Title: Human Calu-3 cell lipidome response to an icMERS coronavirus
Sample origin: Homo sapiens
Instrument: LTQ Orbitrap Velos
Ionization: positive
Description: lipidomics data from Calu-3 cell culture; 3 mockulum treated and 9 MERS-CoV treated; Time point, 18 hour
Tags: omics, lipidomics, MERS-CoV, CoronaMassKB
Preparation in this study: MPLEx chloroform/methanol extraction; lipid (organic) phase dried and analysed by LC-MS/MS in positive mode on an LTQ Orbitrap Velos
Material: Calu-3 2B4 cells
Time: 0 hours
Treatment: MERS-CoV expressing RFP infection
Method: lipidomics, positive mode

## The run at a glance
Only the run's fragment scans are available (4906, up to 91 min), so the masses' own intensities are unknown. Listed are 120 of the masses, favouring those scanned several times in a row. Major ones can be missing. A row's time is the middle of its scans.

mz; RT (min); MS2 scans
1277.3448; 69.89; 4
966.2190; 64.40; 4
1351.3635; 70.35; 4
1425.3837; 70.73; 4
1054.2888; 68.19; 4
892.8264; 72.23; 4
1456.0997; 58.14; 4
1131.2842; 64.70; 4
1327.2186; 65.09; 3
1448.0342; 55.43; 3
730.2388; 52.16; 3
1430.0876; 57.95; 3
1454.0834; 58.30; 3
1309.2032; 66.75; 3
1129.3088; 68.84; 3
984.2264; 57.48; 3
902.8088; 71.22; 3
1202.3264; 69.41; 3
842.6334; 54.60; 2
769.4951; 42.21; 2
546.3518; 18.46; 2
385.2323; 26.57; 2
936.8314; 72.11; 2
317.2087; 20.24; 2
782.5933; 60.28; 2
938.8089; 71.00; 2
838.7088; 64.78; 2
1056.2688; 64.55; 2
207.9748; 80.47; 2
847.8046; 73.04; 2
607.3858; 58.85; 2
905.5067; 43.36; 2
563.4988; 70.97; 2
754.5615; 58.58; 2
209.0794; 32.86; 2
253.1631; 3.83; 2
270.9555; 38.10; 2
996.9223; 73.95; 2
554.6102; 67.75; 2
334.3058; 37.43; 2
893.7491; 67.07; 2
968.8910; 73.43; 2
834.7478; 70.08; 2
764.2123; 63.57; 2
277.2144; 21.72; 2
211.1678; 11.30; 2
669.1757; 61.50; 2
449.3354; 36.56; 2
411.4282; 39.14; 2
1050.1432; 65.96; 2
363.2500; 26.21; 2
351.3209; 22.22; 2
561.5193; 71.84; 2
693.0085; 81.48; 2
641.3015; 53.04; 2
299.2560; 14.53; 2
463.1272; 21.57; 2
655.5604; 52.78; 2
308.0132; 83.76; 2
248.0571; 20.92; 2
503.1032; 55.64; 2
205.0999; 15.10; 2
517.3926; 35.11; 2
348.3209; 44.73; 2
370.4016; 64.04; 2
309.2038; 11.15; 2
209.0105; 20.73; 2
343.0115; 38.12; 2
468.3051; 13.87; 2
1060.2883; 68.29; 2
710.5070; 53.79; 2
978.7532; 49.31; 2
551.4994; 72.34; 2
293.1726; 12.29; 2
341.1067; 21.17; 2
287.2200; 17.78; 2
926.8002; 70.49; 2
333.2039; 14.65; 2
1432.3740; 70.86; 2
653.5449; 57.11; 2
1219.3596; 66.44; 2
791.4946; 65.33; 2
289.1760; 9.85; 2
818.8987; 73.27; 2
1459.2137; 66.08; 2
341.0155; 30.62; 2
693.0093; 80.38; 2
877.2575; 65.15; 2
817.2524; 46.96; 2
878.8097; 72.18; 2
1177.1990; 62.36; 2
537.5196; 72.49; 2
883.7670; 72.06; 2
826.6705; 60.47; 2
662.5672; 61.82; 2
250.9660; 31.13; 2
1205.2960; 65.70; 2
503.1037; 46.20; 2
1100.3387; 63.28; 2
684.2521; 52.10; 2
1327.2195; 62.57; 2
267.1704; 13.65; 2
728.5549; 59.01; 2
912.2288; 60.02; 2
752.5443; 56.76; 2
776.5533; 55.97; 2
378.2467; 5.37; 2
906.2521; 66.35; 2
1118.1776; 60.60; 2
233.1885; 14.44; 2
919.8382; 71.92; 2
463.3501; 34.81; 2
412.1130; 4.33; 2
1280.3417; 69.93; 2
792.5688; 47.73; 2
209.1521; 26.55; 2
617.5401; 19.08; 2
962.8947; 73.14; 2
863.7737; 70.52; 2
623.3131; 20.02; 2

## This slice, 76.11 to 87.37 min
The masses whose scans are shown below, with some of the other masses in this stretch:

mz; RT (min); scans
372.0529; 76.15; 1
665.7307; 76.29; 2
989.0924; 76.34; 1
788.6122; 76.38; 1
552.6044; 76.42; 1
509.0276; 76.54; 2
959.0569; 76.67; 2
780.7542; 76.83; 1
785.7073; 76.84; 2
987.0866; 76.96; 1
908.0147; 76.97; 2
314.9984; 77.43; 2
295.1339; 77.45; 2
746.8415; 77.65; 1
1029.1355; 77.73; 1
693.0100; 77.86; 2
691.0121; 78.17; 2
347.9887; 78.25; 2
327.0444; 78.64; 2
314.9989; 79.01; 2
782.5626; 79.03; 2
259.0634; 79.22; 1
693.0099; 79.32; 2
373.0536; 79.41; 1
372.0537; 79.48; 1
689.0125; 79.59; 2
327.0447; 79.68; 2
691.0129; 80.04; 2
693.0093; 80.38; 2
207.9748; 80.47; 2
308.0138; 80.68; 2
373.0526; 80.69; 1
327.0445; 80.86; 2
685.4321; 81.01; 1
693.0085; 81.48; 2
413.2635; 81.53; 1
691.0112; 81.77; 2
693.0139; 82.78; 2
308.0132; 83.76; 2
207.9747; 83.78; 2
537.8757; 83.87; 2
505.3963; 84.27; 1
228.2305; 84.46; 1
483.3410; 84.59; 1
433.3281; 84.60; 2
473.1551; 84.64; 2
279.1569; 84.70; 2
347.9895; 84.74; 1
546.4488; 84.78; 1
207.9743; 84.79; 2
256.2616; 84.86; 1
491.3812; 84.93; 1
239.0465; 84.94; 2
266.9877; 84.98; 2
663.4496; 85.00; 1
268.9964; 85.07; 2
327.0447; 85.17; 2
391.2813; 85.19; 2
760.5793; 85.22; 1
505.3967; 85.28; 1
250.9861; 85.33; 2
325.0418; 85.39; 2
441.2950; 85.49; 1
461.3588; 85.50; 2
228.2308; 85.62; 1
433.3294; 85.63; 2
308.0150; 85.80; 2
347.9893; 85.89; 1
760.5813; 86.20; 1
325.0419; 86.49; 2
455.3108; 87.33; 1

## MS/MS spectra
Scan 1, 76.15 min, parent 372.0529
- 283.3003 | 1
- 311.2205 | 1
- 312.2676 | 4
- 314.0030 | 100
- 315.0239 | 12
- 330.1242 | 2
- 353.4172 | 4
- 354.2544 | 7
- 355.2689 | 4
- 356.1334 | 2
Candidate ion formulas, none certain: C18H15ClN3O2S+ 0.08.

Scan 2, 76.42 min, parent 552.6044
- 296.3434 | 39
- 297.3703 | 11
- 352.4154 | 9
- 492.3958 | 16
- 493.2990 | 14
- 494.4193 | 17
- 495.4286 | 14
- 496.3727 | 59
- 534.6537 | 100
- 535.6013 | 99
Tentative composition C37H78NO+. This scan alone may not settle the call.

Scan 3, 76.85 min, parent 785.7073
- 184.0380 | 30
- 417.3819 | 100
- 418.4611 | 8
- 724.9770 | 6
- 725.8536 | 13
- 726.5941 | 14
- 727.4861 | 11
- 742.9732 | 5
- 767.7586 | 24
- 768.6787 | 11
Tentative composition C53H94NaO2+. This ion alone may not settle the call. Some main peaks are unassigned, so the spectrum may be mixed.

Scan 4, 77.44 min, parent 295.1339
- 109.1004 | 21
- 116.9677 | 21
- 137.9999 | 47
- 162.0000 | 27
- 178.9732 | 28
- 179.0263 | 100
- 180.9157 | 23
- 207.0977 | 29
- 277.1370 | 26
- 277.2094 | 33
Fragments with one fitting formula: 109.1004 C8H13+.

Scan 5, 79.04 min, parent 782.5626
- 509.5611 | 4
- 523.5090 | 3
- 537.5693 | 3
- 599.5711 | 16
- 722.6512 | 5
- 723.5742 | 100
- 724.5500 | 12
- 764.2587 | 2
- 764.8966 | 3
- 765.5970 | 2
Composition C42H82NNaO8P+; not identified further. This scan alone may not settle the call.

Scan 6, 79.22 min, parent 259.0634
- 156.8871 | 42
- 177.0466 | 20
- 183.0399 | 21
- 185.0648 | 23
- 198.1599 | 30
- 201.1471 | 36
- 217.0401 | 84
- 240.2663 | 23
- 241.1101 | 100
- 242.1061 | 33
Precursor loses C2H2O3 to 185.0648.

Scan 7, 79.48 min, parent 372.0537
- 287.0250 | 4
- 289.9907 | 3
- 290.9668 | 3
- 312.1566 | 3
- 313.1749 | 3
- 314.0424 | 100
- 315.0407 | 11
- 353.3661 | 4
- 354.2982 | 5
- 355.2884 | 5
Likely inorganic or metal-containing ion. This scan alone may not settle the call.

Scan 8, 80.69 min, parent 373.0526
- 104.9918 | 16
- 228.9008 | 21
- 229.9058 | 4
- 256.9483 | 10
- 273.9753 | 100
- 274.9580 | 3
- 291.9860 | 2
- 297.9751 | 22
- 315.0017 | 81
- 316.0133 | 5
Likely inorganic or metal-containing ion.

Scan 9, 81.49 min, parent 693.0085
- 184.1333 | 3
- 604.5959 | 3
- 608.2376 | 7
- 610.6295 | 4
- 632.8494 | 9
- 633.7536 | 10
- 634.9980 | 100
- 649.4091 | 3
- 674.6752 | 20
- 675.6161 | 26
Likely inorganic or metal-containing ion. This scan alone may not settle the call.

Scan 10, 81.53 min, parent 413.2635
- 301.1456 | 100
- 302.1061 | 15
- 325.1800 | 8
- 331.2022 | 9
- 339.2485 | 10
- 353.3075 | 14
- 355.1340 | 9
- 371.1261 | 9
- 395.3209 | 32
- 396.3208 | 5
Tentative composition C24H38NaO4+.

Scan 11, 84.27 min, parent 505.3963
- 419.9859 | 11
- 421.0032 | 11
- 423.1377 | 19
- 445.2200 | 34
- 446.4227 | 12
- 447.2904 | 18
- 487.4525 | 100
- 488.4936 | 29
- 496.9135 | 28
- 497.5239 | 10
Tentative composition C30H53N2O4+. This scan alone may not settle the call. Some main peaks are unassigned, so the spectrum may be mixed.

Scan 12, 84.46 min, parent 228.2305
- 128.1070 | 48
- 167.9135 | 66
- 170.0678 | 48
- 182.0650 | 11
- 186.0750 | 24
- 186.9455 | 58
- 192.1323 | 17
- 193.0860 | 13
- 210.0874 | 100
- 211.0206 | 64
Tentative composition C14H30NO+. Some main peaks are unassigned, so the spectrum may be mixed.

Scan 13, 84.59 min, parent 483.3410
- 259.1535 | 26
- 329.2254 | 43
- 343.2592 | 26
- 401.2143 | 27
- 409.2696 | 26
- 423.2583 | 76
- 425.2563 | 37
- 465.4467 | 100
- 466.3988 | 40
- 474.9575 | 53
Tentative composition C29H48NaO4+. This ion alone may not settle the call.

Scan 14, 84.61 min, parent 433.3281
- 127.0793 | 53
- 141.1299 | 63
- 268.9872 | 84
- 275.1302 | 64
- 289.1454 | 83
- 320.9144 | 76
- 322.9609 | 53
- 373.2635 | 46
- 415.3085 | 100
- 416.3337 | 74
Tentative composition C27H45O4+. Some main peaks are unassigned, so the spectrum may be mixed.

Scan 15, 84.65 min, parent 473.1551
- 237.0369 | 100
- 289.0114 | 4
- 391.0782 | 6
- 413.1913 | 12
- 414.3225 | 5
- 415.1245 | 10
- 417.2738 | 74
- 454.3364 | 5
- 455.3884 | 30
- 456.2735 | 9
Tentative composition C23H26ClN4O5+.

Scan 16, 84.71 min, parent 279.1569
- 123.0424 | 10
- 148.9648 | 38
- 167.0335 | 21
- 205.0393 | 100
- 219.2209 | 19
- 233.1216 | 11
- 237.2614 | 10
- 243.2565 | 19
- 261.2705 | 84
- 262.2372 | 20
Composition C16H23O4+; not identified further. This scan alone may not settle the call. Some main peaks are unassigned, so the spectrum may be mixed.

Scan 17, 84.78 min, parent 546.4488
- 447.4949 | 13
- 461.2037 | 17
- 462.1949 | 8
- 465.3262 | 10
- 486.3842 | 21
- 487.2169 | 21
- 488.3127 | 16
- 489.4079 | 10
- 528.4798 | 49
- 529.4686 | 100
Tentative composition C34H60NO4+. This scan alone may not settle the call. Some main peaks are unassigned, so the spectrum may be mixed.

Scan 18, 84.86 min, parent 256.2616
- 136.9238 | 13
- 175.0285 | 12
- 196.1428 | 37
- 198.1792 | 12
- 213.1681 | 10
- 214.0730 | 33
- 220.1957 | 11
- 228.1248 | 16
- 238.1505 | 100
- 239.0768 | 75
Tentative composition C16H34NO+. Some main peaks are unassigned, so the spectrum may be mixed.

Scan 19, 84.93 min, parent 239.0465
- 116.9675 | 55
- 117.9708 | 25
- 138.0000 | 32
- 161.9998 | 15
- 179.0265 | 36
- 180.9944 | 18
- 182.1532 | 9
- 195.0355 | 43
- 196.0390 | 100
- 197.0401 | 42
Tentative composition C10H11N2O3S+. This scan alone may not settle the call.

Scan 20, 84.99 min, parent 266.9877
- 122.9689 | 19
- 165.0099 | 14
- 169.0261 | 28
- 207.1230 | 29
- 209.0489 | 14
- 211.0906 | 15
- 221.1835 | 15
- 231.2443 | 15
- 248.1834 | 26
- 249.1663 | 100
Likely inorganic or metal-containing ion. This scan alone may not settle the call.

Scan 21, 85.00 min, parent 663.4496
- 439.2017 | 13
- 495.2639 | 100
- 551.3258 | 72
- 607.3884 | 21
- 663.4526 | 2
[M+H]+ of C42H63O4P; best candidate, uncertain: Tris(2,4-di-tert-butylphenyl)phosphate, CC(C)(C)c1ccc(OP(=O)(Oc2ccc(C(C)(C)C)cc2C(C)(C)C)Oc2ccc(C(C)(C)C)cc2C(C)(C)C)c(C(C)(C)C)c1. Class: Organic phosphoric acids and derivatives.
Peak formulas, by exact mass: m/z 439.2017 C26H32O4P+; m/z 495.2639 C30H40O4P+; m/z 551.3258 C34H48O4P+; m/z 607.3884 C38H56O4P+ (loss of C4H8); m/z 663.4526 precursor
Possible structures for C42H63O4P [M+H]+ (probability): Tris(2,4-di-tert-butylphenyl)phosphate, CC(C)(C)c1ccc(OP(=O)(Oc2ccc(C(C)(C)C)cc2C(C)(C)C)Oc2ccc(C(C)(C)C)cc2C(C)(C)C)c(C(C)(C)C)c1, p=0.54; tris(3,5-ditert-butylphenyl) phosphate, CC(C)(C)c1cc(OP(=O)(Oc2cc(C(C)(C)C)cc(C(C)(C)C)c2)Oc2cc(C(C)(C)C)cc(C(C)(C)C)c2)cc(C(C)(C)C)c1, p=0.04; none of these, p=0.42

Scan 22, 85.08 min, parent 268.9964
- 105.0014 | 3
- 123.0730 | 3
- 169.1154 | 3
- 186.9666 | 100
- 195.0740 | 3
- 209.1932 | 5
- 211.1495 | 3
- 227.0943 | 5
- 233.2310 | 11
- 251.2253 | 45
Probably not a sample metabolite as such: salt cluster ion, C6H9O6Na4+. This scan alone may not settle the call.

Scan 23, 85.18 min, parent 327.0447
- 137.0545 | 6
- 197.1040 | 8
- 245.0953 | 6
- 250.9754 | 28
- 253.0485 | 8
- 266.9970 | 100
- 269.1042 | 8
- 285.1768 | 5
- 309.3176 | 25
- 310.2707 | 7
Tentative composition C13H15N2O4S2+. Some main peaks are unassigned, so the spectrum may be mixed.

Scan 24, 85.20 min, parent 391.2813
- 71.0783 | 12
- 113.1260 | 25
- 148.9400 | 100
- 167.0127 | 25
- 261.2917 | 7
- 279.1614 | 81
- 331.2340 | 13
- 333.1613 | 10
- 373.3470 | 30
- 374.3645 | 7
C24H39O4+; most likely C24H38O4 as [M+H]+. No structure assigned. Some main peaks are unassigned, so the spectrum may be mixed.

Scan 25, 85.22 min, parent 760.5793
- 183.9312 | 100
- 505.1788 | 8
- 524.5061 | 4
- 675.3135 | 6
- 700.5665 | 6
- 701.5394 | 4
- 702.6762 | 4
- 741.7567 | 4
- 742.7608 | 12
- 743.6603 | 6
Tentative composition C42H83NO8P+. Some main peaks are unassigned, so the spectrum may be mixed.

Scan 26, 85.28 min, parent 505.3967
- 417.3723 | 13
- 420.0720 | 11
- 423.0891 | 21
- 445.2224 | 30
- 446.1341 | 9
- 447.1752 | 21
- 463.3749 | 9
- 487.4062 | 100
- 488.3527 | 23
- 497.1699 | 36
Tentative composition C30H53N2O4+. This scan alone may not settle the call. Some main peaks are unassigned, so the spectrum may be mixed.

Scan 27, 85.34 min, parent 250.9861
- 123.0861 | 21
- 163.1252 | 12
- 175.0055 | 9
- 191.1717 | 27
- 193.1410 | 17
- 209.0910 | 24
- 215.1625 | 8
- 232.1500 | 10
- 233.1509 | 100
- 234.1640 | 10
Likely inorganic or metal-containing ion. This scan alone may not settle the call.

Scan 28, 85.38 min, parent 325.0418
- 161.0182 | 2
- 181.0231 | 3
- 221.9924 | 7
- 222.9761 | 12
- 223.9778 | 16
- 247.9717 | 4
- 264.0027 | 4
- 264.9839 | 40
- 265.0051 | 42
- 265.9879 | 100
Probably not a sample metabolite as such: calcium adduct ion, CaC16H15NO2S+.

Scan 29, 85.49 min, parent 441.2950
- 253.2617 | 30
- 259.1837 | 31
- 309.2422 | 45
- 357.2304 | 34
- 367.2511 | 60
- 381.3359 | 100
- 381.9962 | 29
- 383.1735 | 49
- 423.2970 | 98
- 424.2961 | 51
Tentative composition C26H42NaO4+. This ion alone may not settle the call.

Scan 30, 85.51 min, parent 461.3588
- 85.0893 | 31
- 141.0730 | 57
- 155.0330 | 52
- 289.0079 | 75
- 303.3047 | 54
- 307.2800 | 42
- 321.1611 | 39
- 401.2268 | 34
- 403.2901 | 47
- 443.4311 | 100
Tentative composition C29H49O4+. This scan alone may not settle the call. Some main peaks are unassigned, so the spectrum may be mixed.

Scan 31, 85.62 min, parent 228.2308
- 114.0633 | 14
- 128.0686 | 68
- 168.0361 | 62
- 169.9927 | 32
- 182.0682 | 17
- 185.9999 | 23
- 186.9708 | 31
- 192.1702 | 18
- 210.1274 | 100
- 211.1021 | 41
Tentative composition C14H30NO+. This scan alone may not settle the call. Some main peaks are unassigned, so the spectrum may be mixed.

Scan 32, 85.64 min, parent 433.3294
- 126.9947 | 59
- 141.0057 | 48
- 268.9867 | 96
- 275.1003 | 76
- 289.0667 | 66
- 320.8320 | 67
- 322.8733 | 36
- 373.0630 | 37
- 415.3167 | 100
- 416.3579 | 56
Tentative composition C27H45O4+. This scan alone may not settle the call. Some main peaks are unassigned, so the spectrum may be mixed.

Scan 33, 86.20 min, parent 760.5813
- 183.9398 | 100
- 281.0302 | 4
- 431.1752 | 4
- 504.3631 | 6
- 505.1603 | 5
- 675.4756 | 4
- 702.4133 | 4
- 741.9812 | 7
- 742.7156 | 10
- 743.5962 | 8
Tentative composition C42H83NO8P+. Class: Glycerophospholipids.

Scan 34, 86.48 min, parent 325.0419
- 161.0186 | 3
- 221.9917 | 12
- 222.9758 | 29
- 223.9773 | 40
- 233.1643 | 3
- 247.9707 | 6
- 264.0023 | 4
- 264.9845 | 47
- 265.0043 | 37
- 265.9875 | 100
Probably not a sample metabolite as such: calcium adduct ion, CaC16H15NO2S+.

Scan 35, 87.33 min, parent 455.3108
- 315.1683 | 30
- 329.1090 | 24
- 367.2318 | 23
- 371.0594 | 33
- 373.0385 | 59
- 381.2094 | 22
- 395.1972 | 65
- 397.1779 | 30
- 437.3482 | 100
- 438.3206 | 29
Tentative composition C27H44NaO4+. This ion alone may not settle the call.

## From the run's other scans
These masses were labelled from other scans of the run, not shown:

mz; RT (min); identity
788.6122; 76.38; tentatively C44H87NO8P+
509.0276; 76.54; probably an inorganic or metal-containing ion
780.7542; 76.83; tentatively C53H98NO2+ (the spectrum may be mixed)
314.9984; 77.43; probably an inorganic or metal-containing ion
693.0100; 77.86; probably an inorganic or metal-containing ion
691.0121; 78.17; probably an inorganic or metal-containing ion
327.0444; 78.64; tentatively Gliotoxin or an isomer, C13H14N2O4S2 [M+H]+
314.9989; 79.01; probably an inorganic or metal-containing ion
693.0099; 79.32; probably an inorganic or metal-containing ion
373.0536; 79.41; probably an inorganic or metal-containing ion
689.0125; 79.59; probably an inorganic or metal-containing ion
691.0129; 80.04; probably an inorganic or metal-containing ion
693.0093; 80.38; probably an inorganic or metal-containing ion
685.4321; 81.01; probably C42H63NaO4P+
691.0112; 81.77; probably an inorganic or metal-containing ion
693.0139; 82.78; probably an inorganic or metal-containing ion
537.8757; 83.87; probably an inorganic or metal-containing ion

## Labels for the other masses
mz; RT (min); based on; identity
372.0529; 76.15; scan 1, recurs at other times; unlabelled (perhaps background, or a peak's tail)
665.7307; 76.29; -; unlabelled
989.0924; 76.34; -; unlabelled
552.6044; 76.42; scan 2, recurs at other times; tentatively C37H78NO+ (perhaps background, or a peak's tail)
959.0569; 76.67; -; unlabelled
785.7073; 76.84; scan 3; tentatively C53H94NaO2+ (the spectrum may be mixed)
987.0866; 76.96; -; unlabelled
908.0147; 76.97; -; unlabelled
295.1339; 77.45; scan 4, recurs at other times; unlabelled (perhaps background, or a peak's tail)
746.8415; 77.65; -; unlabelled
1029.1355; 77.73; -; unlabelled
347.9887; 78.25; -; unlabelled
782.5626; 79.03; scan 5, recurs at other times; probably C42H82NNaO8P+ (perhaps background, or a peak's tail)
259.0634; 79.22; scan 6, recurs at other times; unlabelled (perhaps background, or a peak's tail)
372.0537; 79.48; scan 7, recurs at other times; probably an inorganic or metal-containing ion (perhaps background, or a peak's tail)
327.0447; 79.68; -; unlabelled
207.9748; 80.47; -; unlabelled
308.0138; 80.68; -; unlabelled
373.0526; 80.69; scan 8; probably an inorganic or metal-containing ion
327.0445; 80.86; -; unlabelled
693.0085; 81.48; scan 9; probably an inorganic or metal-containing ion
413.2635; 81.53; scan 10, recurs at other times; tentatively C24H38NaO4+ (perhaps background, or a peak's tail)
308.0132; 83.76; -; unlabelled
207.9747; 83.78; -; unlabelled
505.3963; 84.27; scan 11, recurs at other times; tentatively C30H53N2O4+ (the spectrum may be mixed) (perhaps background, or a peak's tail)
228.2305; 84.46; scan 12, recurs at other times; tentatively C14H30NO+ (the spectrum may be mixed) (perhaps background, or a peak's tail)
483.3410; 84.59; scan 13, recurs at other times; tentatively C29H48NaO4+ (perhaps background, or a peak's tail)
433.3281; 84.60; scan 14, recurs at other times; tentatively C27H45O4+ (the spectrum may be mixed) (perhaps background, or a peak's tail)
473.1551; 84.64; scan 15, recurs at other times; tentatively C23H26ClN4O5+ (perhaps background, or a peak's tail)
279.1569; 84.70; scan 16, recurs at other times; probably C16H23O4+ (the spectrum may be mixed) (perhaps background, or a peak's tail)
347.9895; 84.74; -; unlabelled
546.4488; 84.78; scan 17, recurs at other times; tentatively C34H60NO4+ (the spectrum may be mixed) (perhaps background, or a peak's tail)
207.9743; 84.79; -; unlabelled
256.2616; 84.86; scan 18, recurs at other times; tentatively C16H34NO+ (the spectrum may be mixed) (perhaps background, or a peak's tail)
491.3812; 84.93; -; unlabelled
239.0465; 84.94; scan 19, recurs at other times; tentatively C10H11N2O3S+ (perhaps background, or a peak's tail)
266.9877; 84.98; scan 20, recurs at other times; probably an inorganic or metal-containing ion (perhaps background, or a peak's tail)
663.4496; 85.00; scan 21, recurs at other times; tentatively Tris(2,4-di-tert-butylphenyl)phosphate, C42H63O4P [M+H]+, usually a lab contaminant (perhaps background, or a peak's tail)
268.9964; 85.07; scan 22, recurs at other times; probably a salt cluster ion (perhaps background, or a peak's tail)
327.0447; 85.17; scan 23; tentatively C13H15N2O4S2+ (the spectrum may be mixed)
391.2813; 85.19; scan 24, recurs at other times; probably C24H38O4 [M+H]+ (the spectrum may be mixed) (perhaps background, or a peak's tail)
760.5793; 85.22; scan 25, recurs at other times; tentatively C42H83NO8P+ (the spectrum may be mixed) (perhaps background, or a peak's tail)
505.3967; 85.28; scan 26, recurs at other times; tentatively C30H53N2O4+ (the spectrum may be mixed) (perhaps background, or a peak's tail)
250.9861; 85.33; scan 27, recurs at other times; probably an inorganic or metal-containing ion (perhaps background, or a peak's tail)
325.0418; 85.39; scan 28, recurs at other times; probably a calcium adduct ion (perhaps background, or a peak's tail)
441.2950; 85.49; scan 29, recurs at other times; tentatively C26H42NaO4+ (perhaps background, or a peak's tail)
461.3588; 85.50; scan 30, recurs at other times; tentatively C29H49O4+ (the spectrum may be mixed) (perhaps background, or a peak's tail)
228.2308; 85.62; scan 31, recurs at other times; tentatively C14H30NO+ (the spectrum may be mixed) (perhaps background, or a peak's tail)
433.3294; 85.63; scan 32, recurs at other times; tentatively C27H45O4+ (the spectrum may be mixed) (perhaps background, or a peak's tail)
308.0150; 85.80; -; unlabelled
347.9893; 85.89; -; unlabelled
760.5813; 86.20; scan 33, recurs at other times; tentatively C42H83NO8P+ (perhaps background, or a peak's tail)
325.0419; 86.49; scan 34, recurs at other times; probably a calcium adduct ion (perhaps background, or a peak's tail)
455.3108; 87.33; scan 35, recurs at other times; tentatively C27H44NaO4+ (perhaps background, or a peak's tail)